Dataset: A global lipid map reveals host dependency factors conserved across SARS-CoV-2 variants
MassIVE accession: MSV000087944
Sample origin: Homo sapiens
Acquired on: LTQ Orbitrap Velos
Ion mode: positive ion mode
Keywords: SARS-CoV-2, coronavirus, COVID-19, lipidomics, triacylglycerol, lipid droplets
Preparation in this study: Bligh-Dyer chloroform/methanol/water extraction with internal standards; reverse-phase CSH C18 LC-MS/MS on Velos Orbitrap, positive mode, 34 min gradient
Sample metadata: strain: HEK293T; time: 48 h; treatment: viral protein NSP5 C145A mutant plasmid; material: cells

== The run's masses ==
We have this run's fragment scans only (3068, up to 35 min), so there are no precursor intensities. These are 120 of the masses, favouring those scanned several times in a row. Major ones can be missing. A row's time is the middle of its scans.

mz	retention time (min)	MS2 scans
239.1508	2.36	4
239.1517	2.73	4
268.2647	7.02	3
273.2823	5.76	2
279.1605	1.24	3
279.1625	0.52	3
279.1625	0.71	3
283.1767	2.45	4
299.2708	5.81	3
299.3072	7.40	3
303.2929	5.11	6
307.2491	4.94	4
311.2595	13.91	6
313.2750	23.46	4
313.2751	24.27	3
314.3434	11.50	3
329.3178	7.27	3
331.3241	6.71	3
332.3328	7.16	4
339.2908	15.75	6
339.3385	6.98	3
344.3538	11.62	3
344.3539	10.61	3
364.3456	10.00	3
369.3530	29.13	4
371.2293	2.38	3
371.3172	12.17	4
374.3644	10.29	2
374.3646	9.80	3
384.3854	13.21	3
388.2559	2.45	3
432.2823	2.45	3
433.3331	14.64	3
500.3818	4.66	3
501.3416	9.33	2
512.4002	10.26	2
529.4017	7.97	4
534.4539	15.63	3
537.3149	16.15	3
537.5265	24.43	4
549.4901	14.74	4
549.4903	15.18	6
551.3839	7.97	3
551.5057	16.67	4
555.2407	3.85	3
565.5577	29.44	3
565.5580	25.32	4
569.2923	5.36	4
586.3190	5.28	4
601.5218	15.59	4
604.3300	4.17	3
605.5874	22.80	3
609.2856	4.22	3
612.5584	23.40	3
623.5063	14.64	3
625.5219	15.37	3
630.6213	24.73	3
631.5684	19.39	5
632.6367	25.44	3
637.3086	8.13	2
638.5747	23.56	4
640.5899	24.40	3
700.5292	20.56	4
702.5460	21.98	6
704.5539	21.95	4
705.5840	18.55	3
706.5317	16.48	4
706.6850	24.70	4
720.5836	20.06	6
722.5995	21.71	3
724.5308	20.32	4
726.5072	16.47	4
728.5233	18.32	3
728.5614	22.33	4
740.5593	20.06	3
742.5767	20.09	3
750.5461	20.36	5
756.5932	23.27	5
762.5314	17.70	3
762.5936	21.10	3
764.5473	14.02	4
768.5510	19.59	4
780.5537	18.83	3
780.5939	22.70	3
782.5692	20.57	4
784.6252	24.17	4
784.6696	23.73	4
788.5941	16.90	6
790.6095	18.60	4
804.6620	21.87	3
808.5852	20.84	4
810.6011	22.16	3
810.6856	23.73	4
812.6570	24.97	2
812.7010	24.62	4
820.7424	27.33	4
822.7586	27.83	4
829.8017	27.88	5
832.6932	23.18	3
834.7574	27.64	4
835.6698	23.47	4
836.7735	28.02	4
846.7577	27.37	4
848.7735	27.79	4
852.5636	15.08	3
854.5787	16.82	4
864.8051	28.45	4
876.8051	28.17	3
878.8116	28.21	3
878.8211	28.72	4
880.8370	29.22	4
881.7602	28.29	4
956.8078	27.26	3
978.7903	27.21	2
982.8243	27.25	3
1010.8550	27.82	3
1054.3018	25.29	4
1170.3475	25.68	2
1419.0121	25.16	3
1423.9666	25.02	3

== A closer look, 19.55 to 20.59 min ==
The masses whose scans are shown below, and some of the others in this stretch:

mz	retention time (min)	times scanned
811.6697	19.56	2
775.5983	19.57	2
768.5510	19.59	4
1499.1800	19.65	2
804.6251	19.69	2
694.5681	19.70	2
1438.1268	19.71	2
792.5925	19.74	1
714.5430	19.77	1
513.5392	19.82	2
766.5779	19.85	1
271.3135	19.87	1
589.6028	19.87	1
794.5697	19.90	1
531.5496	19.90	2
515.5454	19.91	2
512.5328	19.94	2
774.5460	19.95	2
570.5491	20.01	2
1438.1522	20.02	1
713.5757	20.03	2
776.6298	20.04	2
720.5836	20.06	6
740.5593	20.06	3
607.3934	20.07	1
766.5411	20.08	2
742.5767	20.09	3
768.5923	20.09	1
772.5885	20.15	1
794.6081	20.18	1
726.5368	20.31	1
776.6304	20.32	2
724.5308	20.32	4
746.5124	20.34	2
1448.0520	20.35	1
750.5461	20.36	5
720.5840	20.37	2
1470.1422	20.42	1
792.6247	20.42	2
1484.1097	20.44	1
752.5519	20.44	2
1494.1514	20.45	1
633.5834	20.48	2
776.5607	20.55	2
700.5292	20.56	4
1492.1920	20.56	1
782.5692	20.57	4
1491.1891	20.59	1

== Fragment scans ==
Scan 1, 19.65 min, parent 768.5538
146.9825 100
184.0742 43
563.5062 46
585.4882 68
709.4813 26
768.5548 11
C41H80NNaO8P+; most likely C41H80NO8P as [M+Na]+. No structure assigned. Class: Glycerophospholipids.
Peaks:
146.9825 = C2H5NaO4P+
563.5062 = C36H67O4+
585.4882 = C36H66NaO4+
709.4813 = C38H71NaO8P+ (C3H9N lost)
768.5548 = C41H80NNaO8P+ (precursor)

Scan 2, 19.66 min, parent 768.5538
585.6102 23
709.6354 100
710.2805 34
Tentative composition C41H80NNaO8P+. This scan alone may not settle the call. Much of the strong signal is not assigned to this ion.

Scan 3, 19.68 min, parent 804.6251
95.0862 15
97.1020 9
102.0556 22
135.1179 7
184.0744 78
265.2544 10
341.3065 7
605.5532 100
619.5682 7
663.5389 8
Small ions: 135.1179 C10H15+, 102.0556 C4H8NO2+, 97.1020 C7H13+, 95.0862 C7H11+.

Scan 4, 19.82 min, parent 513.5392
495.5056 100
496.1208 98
Likely inorganic or metal-containing ion. This scan alone may not settle the call.

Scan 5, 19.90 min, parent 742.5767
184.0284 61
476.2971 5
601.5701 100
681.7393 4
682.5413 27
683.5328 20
Tentative composition C42H81NO7P+.
Peaks:
184.0284 = C8H9O3P+•
601.5701 = C37H78O3P+

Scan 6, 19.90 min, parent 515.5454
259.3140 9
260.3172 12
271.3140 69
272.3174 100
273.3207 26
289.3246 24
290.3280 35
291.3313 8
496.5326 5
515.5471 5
Likely inorganic or metal-containing ion. This scan alone may not settle the call.

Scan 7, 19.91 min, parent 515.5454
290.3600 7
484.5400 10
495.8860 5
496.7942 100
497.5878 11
Likely inorganic or metal-containing ion.

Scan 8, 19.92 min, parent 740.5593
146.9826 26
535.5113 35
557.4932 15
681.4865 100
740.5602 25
Tentatively the lipid PC O-32:1 (C40H80NO7P, [M+Na]+).
Peaks:
146.9826 = C2H5NaO4P+
535.5113 = C35H67O3+
557.4932 = C35H66NaO3+
681.4865 = C37H71NaO7P+ (C3H9N lost)
740.5602 = C40H80NNaO7P+ (precursor)

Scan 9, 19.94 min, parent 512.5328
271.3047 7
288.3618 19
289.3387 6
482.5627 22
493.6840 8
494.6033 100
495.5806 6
Likely inorganic or metal-containing ion.

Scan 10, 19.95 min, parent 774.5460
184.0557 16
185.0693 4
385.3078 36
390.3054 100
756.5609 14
Tentatively the lipid PE 40:6 (C45H78NO8P, [M+H-H2O]+). This scan alone may not settle the call.

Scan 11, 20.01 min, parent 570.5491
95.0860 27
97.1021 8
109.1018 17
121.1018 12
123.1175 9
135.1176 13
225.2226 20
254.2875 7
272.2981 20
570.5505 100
Small ions: 135.1176 C10H15+, 123.1175 C9H15+, 121.1018 C9H13+, 109.1018 C8H13+, 97.1021 C7H13+, 95.0860 C7H11+.

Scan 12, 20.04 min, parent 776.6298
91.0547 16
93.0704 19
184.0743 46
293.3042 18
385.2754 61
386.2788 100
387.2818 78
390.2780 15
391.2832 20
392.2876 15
Small ions: 93.0704 C7H9+, 91.0547 C7H7+. Possible markers: 91.0547 (benzyl or tropylium).

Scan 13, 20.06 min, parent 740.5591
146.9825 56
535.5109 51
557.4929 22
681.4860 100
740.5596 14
Tentatively the lipid PC O-32:1 (C40H80NO7P, [M+Na]+).
Peaks:
146.9825 = C2H5NaO4P+
535.5109 = C35H67O3+
557.4929 = C35H66NaO3+
681.4860 = C37H71NaO7P+ (C3H9N lost)
740.5596 = C40H80NNaO7P+ (precursor)

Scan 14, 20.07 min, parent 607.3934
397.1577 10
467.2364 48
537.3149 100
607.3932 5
C38H56O4P+; most likely C38H55O4P as [M+H]+. No structure assigned. Class: Organic phosphoric acids and derivatives.
Structure candidates for C38H55O4P [M+H]+, most likely first:
0.10 CCC(C)(C)c1ccc(OP(=O)(Oc2ccccc2)Oc2ccc(C(C)(C)CC)cc2C(C)(C)CC)c(C(C)(C)CC)c1 (in silico)
0.06 CCC(C)(C)c1ccc(OP(=O)(Oc2ccc(C(C)(C)CC)cc2)Oc2ccc(C(C)(C)CC)cc2C(C)(C)CC)cc1 (in silico)
0.84 something else
Peaks:
397.1577 = C23H26O4P+
467.2364 = C28H36O4P+
537.3149 = C33H46O4P+ (C5H10 lost)
607.3932 = C38H56O4P+ (precursor)

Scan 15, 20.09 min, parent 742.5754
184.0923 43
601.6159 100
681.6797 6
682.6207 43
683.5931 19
Tentative composition C42H81NO7P+. This scan alone may not settle the call. Much of the strong signal is not assigned to this ion.

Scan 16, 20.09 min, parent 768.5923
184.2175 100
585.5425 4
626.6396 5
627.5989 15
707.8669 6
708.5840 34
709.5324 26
Tentative composition C44H83NO7P+. This scan alone may not settle the call.

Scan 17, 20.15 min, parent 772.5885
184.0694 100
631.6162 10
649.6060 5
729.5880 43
Ion formula C43H83NO8P+; adduct and structure open.

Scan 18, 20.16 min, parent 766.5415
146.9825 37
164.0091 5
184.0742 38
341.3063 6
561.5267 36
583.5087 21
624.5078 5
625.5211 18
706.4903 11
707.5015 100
Ion formula C43H77NO8P+; adduct and structure open.

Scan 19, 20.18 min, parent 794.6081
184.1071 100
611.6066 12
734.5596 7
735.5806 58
Tentative composition C46H85NO7P+. Much of the strong signal is not assigned to this ion.

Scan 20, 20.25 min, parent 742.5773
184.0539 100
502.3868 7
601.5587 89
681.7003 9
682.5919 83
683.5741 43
Probably PC O-34:3, C42H80NO7P, as [M+H]+. This scan alone may not settle the call.
Peaks:
601.5587 = C40H73O3+

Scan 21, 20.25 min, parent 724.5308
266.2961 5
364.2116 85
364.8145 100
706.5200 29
Ion formula C41H75NO7P+; adduct and structure open. This scan alone may not settle the call.

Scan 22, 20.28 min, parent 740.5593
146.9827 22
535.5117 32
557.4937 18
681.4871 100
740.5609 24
Tentatively the lipid PC O-32:1 (C40H80NO7P, [M+Na]+).
Peaks:
146.9827 = C2H5NaO4P+
535.5117 = C35H67O3+
681.4871 = C37H71NaO7P+ (C3H9N lost)
740.5609 = C40H80NNaO7P+ (precursor)

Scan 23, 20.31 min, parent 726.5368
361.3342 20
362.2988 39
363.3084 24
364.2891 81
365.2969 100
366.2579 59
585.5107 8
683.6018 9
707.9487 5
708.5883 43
Tentative composition C41H75NO7P+. What was isolated is the M+2 isotope of that ion.

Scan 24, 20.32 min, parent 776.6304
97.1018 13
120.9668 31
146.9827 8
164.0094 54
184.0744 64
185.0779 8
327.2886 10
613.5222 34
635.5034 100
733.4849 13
Small ions: 97.1018 C7H13+.

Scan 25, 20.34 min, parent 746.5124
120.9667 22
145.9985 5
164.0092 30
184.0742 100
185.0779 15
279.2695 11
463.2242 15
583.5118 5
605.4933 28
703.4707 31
Tentative composition C41H74NNaO7P+.
Peaks:
145.9985 = C2H6NNaO3P+
164.0092 = C2H8NNaO4P+
279.2695 = C19H35O+
463.2242 = C23H37NaO6P+
583.5118 = C39H67O3+
605.4933 = C39H66NaO3+
703.4707 = C39H69NaO7P+ (C2H5N lost)

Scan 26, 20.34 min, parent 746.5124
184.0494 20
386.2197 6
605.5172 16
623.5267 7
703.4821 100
Tentative composition C41H74NNaO7P+. This scan alone may not settle the call. Much of the strong signal is not assigned to this ion.

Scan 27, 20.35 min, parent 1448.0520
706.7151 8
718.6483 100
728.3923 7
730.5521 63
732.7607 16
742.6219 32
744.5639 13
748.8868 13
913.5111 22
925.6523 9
Tentative composition C82H149N2O14P2+. Another ion of the same compound would help confirm this. Much of the strong signal is not assigned to this ion.

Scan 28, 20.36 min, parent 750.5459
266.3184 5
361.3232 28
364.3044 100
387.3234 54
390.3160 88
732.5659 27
Tentative composition C43H77NO7P+. This scan alone may not settle the call.

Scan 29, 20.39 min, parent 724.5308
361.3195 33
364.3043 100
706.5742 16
Ion formula C41H75NO7P+; adduct and structure open. This scan alone may not settle the call.

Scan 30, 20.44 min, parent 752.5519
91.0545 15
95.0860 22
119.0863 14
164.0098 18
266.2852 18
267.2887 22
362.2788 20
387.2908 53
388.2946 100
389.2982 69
Small ions: 119.0863 C9H11+, 95.0860 C7H11+, 91.0545 C7H7+.

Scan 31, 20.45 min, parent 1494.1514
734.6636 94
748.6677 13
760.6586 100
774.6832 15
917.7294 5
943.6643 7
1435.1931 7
Tentative composition C80H164N2NaO16P2+. Another ion of the same compound would help confirm this. Much of the strong signal is not assigned to this ion.

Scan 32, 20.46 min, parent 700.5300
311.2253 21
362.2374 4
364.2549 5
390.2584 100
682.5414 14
Tentative composition C39H75NO7P+. This scan alone may not settle the call.

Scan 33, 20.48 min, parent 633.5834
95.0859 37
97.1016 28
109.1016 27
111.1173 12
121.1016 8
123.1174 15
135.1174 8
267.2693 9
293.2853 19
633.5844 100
Tentative composition C41H77O4+.
Peaks:
95.0859 = C7H11+
97.1016 = C7H13+
109.1016 = C8H13+
111.1173 = C8H15+
121.1016 = C9H13+
123.1174 = C9H15+
135.1174 = C10H15+
267.2693 = C18H35O+
293.2853 = C20H37O+
633.5844 = C41H77O4+ (precursor)

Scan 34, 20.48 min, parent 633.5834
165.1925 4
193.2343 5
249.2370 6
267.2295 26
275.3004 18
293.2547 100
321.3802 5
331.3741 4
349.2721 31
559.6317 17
Tentative composition C41H77O4+. This scan alone may not settle the call. Much of the strong signal is not assigned to this ion.

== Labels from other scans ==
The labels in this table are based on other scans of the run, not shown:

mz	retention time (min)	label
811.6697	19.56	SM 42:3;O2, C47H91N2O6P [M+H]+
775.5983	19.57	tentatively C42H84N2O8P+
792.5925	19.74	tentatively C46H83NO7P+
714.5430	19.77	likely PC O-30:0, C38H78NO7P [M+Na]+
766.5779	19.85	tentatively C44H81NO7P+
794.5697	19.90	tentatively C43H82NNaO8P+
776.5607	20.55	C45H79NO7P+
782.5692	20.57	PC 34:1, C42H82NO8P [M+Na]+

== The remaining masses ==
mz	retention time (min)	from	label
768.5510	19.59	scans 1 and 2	probably C41H80NO8P [M+Na]+
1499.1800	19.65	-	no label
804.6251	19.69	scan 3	no label
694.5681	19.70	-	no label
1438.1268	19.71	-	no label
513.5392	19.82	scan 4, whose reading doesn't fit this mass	no label
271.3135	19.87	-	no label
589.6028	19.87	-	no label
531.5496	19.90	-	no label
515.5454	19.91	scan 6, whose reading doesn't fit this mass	no label
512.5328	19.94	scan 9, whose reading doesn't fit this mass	no label
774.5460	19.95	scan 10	tentatively PE 40:6, C45H78NO8P [M+H-H2O]+
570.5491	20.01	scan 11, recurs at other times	no label (perhaps background, or a peak's tail)
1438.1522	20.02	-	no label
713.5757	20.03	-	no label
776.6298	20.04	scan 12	no label
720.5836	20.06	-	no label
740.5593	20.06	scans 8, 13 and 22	tentatively PC O-32:1, C40H80NO7P [M+Na]+
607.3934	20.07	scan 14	probably C38H55O4P [M+H]+
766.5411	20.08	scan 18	probably C43H77NO8P+
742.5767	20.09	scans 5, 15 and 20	likely PC O-34:3, C42H80NO7P [M+H]+
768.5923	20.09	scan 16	tentatively C44H83NO7P+
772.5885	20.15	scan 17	probably C43H83NO8P+
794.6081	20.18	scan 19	tentatively C46H85NO7P+ (the spectrum may be mixed)
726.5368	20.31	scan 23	perhaps an isotope peak of C41H75NO7P+
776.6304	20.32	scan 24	no label
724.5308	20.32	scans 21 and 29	probably C41H75NO7P+
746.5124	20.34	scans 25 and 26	tentatively C41H74NNaO7P+
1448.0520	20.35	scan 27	tentatively C82H149N2O14P2+ (the spectrum may be mixed)
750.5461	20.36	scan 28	tentatively C43H77NO7P+
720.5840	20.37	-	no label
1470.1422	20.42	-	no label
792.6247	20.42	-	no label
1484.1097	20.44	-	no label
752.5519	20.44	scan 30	no label
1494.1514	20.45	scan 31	tentatively C80H164N2NaO16P2+ (the spectrum may be mixed)
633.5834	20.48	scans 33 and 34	tentatively C41H77O4+
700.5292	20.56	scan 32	tentatively C39H75NO7P+
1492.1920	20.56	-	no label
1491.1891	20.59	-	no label